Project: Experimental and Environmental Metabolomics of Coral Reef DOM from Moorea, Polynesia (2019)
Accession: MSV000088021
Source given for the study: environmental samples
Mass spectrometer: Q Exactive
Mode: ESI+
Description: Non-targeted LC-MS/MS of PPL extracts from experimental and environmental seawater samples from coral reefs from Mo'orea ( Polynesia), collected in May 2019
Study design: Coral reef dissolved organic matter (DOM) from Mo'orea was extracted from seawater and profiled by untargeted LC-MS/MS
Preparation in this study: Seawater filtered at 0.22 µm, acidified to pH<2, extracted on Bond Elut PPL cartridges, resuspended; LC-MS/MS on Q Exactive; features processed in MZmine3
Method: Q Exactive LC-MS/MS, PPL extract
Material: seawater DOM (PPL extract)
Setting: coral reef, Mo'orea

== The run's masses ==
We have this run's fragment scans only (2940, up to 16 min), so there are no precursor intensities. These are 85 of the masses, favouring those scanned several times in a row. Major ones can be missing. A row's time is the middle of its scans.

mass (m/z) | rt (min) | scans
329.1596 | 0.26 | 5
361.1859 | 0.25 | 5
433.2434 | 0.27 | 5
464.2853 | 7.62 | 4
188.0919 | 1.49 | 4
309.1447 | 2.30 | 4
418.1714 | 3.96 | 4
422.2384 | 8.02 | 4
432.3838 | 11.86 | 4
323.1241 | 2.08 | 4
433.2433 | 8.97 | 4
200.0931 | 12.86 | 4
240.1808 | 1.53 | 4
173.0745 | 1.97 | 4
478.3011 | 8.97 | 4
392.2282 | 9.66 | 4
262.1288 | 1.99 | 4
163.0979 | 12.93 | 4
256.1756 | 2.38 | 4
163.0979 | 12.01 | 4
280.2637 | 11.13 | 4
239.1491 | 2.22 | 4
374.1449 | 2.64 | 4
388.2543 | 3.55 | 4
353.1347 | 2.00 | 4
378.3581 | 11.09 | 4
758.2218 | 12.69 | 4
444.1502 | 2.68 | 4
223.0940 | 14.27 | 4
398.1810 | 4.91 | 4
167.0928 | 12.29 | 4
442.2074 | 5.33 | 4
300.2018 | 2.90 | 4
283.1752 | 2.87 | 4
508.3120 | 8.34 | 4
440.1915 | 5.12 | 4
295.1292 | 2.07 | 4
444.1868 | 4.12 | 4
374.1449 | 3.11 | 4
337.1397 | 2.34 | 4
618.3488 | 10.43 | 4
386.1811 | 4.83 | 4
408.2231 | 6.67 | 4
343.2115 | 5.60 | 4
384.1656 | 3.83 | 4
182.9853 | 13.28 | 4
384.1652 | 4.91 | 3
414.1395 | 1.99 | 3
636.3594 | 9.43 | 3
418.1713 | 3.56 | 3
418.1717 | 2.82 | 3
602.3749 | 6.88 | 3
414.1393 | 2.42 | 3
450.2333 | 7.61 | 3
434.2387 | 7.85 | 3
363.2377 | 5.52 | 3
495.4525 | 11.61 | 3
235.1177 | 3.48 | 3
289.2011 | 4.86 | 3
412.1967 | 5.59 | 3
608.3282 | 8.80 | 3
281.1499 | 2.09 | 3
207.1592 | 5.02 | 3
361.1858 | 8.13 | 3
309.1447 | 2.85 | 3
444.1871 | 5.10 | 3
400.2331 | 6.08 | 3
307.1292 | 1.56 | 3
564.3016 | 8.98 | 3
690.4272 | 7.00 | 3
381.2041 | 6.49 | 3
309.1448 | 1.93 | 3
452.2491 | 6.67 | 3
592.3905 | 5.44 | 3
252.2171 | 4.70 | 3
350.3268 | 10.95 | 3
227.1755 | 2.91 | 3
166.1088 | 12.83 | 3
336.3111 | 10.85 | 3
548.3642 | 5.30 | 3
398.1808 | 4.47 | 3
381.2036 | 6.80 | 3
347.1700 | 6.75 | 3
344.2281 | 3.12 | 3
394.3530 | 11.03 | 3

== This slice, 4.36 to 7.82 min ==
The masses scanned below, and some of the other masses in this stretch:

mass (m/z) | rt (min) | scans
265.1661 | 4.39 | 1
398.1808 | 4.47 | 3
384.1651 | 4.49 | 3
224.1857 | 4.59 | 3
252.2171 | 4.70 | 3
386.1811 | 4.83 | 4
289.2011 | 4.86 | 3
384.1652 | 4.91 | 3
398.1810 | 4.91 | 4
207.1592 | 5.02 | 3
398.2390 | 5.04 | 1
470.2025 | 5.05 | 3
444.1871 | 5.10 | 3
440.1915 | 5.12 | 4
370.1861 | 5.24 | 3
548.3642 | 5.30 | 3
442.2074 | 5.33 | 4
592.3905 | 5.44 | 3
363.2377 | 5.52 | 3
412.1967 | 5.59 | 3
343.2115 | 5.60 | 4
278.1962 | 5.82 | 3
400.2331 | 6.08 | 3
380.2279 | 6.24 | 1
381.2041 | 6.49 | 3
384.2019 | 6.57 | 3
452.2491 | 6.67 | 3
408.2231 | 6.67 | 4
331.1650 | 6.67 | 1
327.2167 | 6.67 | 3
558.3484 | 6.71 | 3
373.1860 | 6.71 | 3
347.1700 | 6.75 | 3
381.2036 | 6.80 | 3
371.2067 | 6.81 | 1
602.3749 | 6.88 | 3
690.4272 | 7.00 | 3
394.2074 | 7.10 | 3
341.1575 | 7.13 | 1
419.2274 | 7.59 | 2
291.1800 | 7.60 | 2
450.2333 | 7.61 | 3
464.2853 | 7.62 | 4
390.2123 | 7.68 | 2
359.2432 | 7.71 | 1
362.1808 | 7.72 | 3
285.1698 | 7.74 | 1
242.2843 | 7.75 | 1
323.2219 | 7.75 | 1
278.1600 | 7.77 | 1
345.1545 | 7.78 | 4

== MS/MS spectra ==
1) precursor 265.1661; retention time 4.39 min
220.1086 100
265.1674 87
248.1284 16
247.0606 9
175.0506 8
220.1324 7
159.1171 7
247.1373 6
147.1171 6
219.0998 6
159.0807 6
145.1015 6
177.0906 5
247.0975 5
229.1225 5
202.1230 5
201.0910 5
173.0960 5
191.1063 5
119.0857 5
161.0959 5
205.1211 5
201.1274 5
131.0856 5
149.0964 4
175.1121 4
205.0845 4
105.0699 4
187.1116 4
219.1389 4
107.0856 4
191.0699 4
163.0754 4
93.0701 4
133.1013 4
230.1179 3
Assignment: Neutral losses: C2H7N to 220.1086. Small ions: 159.1171 C12H15+, 147.1171 C11H15+, 145.1015 C11H13+. Formula candidates: C13H21N4O2+ 0.41. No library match.

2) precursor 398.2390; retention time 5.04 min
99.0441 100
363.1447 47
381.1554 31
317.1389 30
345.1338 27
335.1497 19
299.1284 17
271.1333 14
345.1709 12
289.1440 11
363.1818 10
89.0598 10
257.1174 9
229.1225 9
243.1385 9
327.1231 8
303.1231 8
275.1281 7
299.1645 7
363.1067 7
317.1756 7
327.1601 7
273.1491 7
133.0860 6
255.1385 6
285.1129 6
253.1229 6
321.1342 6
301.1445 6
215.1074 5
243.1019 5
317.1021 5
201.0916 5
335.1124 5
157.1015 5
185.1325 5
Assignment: C17H36NO9+; most likely C17H32O9 as [M+NH4]+. No structure assigned. Some main peaks are unassigned, so the spectrum may be mixed.

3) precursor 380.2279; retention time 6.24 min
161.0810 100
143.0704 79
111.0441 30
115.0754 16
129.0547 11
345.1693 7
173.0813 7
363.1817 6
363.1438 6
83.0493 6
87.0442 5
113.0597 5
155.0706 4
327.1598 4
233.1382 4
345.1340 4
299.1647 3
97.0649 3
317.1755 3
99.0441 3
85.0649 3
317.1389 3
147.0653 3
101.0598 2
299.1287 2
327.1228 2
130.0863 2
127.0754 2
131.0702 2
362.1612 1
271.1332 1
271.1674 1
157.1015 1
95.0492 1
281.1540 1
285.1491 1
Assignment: C17H34NO8+; most likely C17H30O8 as [M+NH4]+. No structure assigned.
Peaks:
  83.0493 C5H7O+
  87.0442 C4H7O2+
  111.0441 C6H7O2+
  113.0597 C6H9O2+
  115.0754 C6H11O2+
  143.0704 C7H11O3+
  155.0706 C8H11O3+
  161.0810 C7H13O4+
  173.0813 C8H13O4+

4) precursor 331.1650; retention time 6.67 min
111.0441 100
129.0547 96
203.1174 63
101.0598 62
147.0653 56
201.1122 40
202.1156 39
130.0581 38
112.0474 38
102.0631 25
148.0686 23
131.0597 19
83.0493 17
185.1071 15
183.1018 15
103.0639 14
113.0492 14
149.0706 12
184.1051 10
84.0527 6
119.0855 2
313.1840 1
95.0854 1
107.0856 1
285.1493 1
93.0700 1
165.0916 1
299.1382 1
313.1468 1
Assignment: Neutral losses: C6H10O4 to 185.1071. Small ions: 149.0706 C8H9N2O+, 147.0653 C6H11O4+, 111.0441 C6H7O2+, 101.0598 C5H9O2+, 83.0493 C5H7O+. Formula candidates: C18H23N2O4+ 0.28. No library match.

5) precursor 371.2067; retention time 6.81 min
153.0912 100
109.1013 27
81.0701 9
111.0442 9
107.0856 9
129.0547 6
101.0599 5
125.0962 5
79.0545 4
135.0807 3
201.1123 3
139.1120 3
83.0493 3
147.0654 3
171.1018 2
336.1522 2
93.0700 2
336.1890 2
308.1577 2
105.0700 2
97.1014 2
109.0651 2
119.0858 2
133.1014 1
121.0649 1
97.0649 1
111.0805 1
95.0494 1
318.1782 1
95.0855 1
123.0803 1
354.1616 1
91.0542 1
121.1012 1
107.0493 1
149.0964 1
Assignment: C19H31O7+; most likely C19H30O7 as [M+H]+. No structure assigned.
Peaks:
  79.0545 C6H7+
  81.0701 C6H9+
  101.0599 C5H9O2+
  107.0856 C8H11+
  109.1013 C8H13+
  111.0442 C6H7O2+
  125.0962 C8H13O+
  153.0912 C9H13O2+

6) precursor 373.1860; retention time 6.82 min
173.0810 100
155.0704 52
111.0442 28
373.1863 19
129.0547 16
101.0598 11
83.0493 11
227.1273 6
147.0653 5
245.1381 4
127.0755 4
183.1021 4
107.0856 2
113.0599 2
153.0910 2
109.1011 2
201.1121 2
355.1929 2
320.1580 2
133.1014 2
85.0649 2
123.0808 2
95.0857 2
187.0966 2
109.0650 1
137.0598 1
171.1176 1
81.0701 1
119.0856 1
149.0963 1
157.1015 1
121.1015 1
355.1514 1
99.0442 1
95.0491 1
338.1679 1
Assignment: C18H29O8+; most likely C18H28O8 as [M+H]+. No structure assigned.
Structure candidates for C18H28O8 [M+H]+, most likely first:
  O=C1CCCCC(=O)OCCOC(=O)CCCCC(=O)OCCCCO1 (in silico), p=0.12
  O=C1CCCCC(=O)OCCCCOC(=O)CCC(=O)OCCCCO1 (in silico), p=0.03
  other, p=0.85
Peaks:
  83.0493 C5H7O+
  101.0598 C5H9O2+
  111.0442 C6H7O2+
  147.0653 C6H11O4+
  155.0704 C8H11O3+
  173.0810 C8H13O4+
  227.1273 C12H19O4+
  245.1381 C12H21O5+
  373.1863 precursor

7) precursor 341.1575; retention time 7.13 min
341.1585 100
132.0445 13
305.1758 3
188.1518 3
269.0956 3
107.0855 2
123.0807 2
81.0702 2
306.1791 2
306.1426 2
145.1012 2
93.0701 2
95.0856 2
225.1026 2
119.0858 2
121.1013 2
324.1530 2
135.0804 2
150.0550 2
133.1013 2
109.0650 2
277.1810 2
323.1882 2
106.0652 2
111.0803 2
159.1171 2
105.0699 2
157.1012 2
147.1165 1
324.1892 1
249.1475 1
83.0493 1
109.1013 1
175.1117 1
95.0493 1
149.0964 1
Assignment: C15H26NaO7+; most likely C15H26O7 as [M+Na]+. No structure assigned. Another ion of the same compound would help confirm this.
Peaks:
  81.0702 C6H9+
  83.0493 C5H7O+
  93.0701 C7H9+
  95.0493 C6H7O+
  95.0856 C7H11+
  105.0699 C8H9+
  107.0855 C8H11+
  109.0650 C7H9O+
  109.1013 C8H13+
  111.0803 C7H11O+
  119.0858 C9H11+
  121.1013 C9H13+
  123.0807 C8H11O+
  133.1013 C10H13+
  135.0804 C9H11O+
  145.1012 C11H13+
  147.1165 C11H15+
  149.0964 C10H13O+
  157.1012 C12H13+
  159.1171 C12H15+
  175.1117 C12H15O+
  341.1585 precursor

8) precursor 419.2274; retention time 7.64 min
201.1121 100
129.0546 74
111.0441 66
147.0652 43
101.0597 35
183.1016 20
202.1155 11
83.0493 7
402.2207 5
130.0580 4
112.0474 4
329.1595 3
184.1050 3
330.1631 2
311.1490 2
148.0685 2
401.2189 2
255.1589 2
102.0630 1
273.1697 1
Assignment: [M+H]+ of C20H34O9. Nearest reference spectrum (AA-BD)2 linear, O=C(O)CCCCC(=O)OCCCCOC(=O)CCCCC(=O)OCCCCO; the fit is partial, so an isomer is as likely.
Peaks:
  83.0493 C5H7O+
  101.0597 C5H9O2+
  111.0441 C6H7O2+
  147.0652 C6H11O4+
  183.1016 C10H15O3+
  201.1121 C10H17O4+
  255.1589 C14H23O4+
  329.1595 C16H25O7+ loss of C4H10O2

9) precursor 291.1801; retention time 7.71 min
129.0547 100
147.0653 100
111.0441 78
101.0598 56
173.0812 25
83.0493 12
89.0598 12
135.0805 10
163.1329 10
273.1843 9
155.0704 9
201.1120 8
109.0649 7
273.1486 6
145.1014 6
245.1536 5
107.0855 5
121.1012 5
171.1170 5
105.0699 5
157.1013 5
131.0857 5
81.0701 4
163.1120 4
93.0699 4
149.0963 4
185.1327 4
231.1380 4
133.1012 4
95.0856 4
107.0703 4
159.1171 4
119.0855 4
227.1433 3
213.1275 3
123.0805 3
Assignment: C14H27O6+; most likely C14H26O6 as [M+H]+. No structure assigned.
Peaks:
  81.0701 C6H9+
  83.0493 C5H7O+
  89.0598 C4H9O2+
  93.0699 C7H9+
  101.0598 C5H9O2+
  105.0699 C8H9+
  107.0855 C8H11+
  109.0649 C7H9O+
  111.0441 C6H7O2+
  121.1012 C9H13+
  131.0857 C10H11+
  135.0805 C9H11O+
  145.1014 C11H13+
  147.0653 C6H11O4+
  149.0963 C10H13O+
  155.0704 C8H11O3+
  157.1013 C12H13+
  163.1120 C11H15O+
  163.1329 C8H19O3+
  171.1170 C13H15+
  173.0812 C8H13O4+
  201.1120 C10H17O4+ loss of C4H10O2

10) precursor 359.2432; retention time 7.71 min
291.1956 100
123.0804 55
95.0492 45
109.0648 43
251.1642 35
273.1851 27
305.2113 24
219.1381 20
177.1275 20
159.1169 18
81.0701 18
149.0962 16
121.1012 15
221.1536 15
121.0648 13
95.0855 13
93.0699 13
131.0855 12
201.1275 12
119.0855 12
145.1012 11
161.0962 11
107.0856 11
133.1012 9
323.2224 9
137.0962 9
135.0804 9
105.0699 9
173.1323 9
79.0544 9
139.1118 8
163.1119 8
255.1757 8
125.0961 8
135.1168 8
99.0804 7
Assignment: C19H35O6+; most likely C19H34O6 as [M+H]+. No structure assigned.
Peaks:
  79.0544 C6H7+
  81.0701 C6H9+
  93.0699 C7H9+
  95.0492 C6H7O+
  95.0855 C7H11+
  99.0804 C6H11O+
  105.0699 C8H9+
  107.0856 C8H11+
  109.0648 C7H9O+
  119.0855 C9H11+
  121.0648 C8H9O+
  121.1012 C9H13+
  123.0804 C8H11O+
  125.0961 C8H13O+
  131.0855 C10H11+
  133.1012 C10H13+
  135.0804 C9H11O+
  135.1168 C10H15+
  137.0962 C9H13O+
  139.1118 C9H15O+
  145.1012 C11H13+
  149.0962 C10H13O+
  159.1169 C12H15+
  161.0962 C11H13O+
  163.1119 C11H15O+
  173.1323 C13H17+
  177.1275 C12H17O+
  273.1851 C18H25O2+
  291.1956 C18H27O3+
  305.2113 C19H29O3+ loss of 3 H2O
  323.2224 C19H31O4+ loss of 2 H2O

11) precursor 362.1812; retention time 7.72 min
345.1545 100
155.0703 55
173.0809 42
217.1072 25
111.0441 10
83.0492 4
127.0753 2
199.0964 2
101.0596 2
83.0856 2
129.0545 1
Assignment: C16H28NO8+; most likely C16H24O8 as [M+NH4]+. No structure assigned. Likely class: Carboxylic acids and derivatives.
Structure candidates for C16H24O8 [M+NH4]+, most likely first:
  1,4,11,14-tetraoxacycloicosane-5,10,15,20-tetrone, O=C1CCCCC(=O)OCCOC(=O)CCCCC(=O)OCCO1, p=0.44
  1,6,11,16-tetraoxacycloicosane-2,5,12,15-tetrone, O=C1CCC(=O)OCCCCOC(=O)CCC(=O)OCCCCO1, p=0.03
  other, p=0.53
Peaks:
  111.0441 C6H7O2+
  155.0703 C8H11O3+
  173.0809 C8H13O4+
  217.1072 C10H17O5+
  345.1545 C16H25O8+ loss of NH3

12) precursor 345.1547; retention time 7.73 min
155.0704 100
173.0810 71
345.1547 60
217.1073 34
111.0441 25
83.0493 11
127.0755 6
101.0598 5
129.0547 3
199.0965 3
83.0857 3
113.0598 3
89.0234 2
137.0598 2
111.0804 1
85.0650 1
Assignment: Composition C16H25O8+; not identified further.
Peaks:
  83.0493 C5H7O+
  101.0598 C5H9O2+
  111.0441 C6H7O2+
  127.0755 C7H11O2+
  155.0704 C8H11O3+
  173.0810 C8H13O4+
  217.1073 C10H17O5+
  345.1547 precursor

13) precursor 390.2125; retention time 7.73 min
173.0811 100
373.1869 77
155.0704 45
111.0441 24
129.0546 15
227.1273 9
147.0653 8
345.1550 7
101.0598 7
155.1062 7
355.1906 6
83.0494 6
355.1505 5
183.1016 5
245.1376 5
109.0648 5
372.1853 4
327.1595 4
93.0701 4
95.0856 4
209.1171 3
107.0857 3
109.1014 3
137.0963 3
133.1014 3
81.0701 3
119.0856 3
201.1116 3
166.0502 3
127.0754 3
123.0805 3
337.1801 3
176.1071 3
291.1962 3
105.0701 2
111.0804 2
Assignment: C18H32NO8+; most likely C18H28O8 as [M+NH4]+. No structure assigned.
Structure candidates for C18H28O8 [M+NH4]+, most likely first:
  O=C1CCCCC(=O)OCCOC(=O)CCCCC(=O)OCCCCO1 (in silico), p=0.11
  other, p=0.89
Peaks:
  83.0494 C5H7O+
  101.0598 C5H9O2+
  109.0648 C7H9O+
  111.0441 C6H7O2+
  147.0653 C6H11O4+
  155.0704 C8H11O3+
  155.1062 C9H15O2+
  173.0811 C8H13O4+
  183.1016 C10H15O3+
  227.1273 C12H19O4+
  345.1550 C16H25O8+ loss of C2H7N
  373.1869 C18H29O8+ loss of NH3

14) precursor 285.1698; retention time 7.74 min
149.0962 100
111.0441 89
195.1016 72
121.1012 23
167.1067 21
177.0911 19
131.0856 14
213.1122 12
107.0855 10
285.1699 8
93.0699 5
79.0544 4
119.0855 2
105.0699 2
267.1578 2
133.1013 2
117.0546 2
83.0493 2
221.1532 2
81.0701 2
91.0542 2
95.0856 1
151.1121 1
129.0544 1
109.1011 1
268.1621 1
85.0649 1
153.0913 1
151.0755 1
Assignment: Composition C15H25O5+; not identified further.
Peaks:
  93.0699 C7H9+
  107.0855 C8H11+
  111.0441 C6H7O2+
  121.1012 C9H13+
  131.0856 C10H11+
  149.0962 C10H13O+
  167.1067 C10H15O2+
  195.1016 C11H15O3+ loss of C4H10O2
  213.1122 C11H17O4+ loss of C4H8O
  285.1699 precursor

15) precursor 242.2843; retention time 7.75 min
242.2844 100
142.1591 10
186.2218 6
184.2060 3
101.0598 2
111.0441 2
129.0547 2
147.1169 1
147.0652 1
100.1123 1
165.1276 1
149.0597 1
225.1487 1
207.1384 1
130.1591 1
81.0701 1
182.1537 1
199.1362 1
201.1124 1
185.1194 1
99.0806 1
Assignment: Composition C16H36N+; not identified further.
Peaks:
  100.1123 C6H14N+
  130.1591 C8H20N+
  142.1591 C9H20N+
  184.2060 C12H26N+ loss of C4H10
  186.2218 C12H28N+ loss of C4H8
  242.2844 precursor

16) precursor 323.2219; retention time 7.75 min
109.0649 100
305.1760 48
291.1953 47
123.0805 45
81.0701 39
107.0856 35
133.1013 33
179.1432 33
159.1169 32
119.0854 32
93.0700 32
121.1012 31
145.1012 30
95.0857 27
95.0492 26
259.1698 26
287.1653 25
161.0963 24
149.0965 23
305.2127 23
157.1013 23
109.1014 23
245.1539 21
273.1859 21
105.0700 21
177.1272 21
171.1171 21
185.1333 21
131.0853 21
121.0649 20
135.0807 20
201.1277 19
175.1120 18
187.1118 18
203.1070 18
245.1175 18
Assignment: Appears at about the same time as scan 10, and the two masses fit one molecule, C19H34O6, as [M+H]+ there and [M+H-2H2O]+ here. So this ion is probably C19H31O4+.
Peaks:
  81.0701 C6H9+
  93.0700 C7H9+
  95.0492 C6H7O+
  95.0857 C7H11+
  105.0700 C8H9+
  107.0856 C8H11+
  109.0649 C7H9O+
  109.1014 C8H13+
  119.0854 C9H11+
  121.0649 C8H9O+
  121.1012 C9H13+
  123.0805 C8H11O+
  131.0853 C10H11+
  133.1013 C10H13+
  135.0807 C9H11O+
  145.1012 C11H13+
  149.0965 C10H13O+
  157.1013 C12H13+
  159.1169 C12H15+
  161.0963 C11H13O+
  171.1171 C13H15+
  175.1120 C12H15O+
  177.1272 C12H17O+
  179.1432 C12H19O+
  245.1539 C16H21O2+
  259.1698 C17H23O2+
  273.1859 C18H25O2+
  291.1953 C18H27O3+ loss of CH4O

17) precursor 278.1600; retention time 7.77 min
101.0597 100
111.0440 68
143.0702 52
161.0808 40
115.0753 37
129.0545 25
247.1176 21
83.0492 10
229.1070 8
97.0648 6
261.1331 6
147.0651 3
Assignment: Composition C12H24NO6+; not identified further.
Peaks:
  83.0492 C5H7O+
  97.0648 C6H9O+
  101.0597 C5H9O2+
  111.0440 C6H7O2+
  115.0753 C6H11O2+
  143.0702 C7H11O3+
  161.0808 C7H13O4+
  229.1070 C11H17O5+
  247.1176 C11H19O6+ loss of CH5N
  261.1331 C12H21O6+ loss of NH3

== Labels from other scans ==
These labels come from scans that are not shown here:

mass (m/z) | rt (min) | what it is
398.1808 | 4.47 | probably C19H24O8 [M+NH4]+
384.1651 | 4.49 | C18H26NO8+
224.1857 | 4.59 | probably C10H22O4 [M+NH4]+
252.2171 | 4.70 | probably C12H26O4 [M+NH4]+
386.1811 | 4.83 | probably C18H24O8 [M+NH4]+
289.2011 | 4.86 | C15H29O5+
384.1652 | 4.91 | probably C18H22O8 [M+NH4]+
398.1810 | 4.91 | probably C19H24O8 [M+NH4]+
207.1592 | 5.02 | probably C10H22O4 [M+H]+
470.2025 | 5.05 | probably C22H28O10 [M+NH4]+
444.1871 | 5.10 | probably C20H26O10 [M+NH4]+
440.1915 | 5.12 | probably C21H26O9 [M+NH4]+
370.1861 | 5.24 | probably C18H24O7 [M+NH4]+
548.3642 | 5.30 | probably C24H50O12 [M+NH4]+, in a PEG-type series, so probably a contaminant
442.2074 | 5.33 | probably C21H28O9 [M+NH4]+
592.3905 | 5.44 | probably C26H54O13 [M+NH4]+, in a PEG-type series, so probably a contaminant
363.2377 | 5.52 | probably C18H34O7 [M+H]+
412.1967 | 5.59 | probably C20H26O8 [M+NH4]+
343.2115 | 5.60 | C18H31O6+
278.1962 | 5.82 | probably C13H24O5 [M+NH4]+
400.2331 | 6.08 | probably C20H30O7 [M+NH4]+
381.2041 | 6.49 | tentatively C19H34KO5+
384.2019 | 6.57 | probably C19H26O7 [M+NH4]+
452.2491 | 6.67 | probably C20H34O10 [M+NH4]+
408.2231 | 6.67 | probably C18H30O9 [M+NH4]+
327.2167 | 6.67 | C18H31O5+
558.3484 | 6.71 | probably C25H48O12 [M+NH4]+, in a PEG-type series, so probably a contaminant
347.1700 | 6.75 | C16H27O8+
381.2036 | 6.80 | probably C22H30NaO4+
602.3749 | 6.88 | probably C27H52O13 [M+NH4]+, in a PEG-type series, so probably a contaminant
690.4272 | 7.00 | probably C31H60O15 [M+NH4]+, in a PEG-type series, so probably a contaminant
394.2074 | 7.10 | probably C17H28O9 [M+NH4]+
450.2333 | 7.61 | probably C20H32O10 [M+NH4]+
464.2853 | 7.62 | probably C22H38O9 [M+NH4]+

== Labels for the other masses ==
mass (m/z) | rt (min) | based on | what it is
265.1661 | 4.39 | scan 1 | unknown
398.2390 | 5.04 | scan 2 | probably C17H32O9 [M+NH4]+ (the spectrum may be mixed)
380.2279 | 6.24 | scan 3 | probably C17H30O8 [M+NH4]+
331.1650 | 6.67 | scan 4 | unknown
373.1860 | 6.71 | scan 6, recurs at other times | probably C18H28O8 [M+H]+ (perhaps background, or a peak's tail)
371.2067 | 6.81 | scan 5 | probably C19H30O7 [M+H]+
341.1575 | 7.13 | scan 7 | probably C15H26O7 [M+Na]+
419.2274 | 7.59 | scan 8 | tentatively (AA-BD)2 linear or an isomer, C20H34O9 [M+H]+, usually a lab contaminant
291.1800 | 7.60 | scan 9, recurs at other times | probably C14H26O6 [M+H]+ (perhaps background, or a peak's tail)
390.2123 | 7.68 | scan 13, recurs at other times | probably C18H28O8 [M+NH4]+ (perhaps background, or a peak's tail)
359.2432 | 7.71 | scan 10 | probably C19H34O6 [M+H]+
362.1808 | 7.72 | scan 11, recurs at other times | probably C16H24O8 [M+NH4]+ (perhaps background, or a peak's tail)
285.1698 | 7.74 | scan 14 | C15H25O5+
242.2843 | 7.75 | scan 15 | C16H36N+
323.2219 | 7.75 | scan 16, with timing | probably [M+H-2H2O]+ of the molecule that gives 359.2432 (C19H34O6)
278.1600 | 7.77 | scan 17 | C12H24NO6+
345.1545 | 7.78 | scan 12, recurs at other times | C16H25O8+ (perhaps background, or a peak's tail)

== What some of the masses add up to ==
- At 7.71 min, 2 masses probably come from one molecule, C19H34O6: 359.2432 [M+H]+ and 323.2219 [M+H-2H2O]+.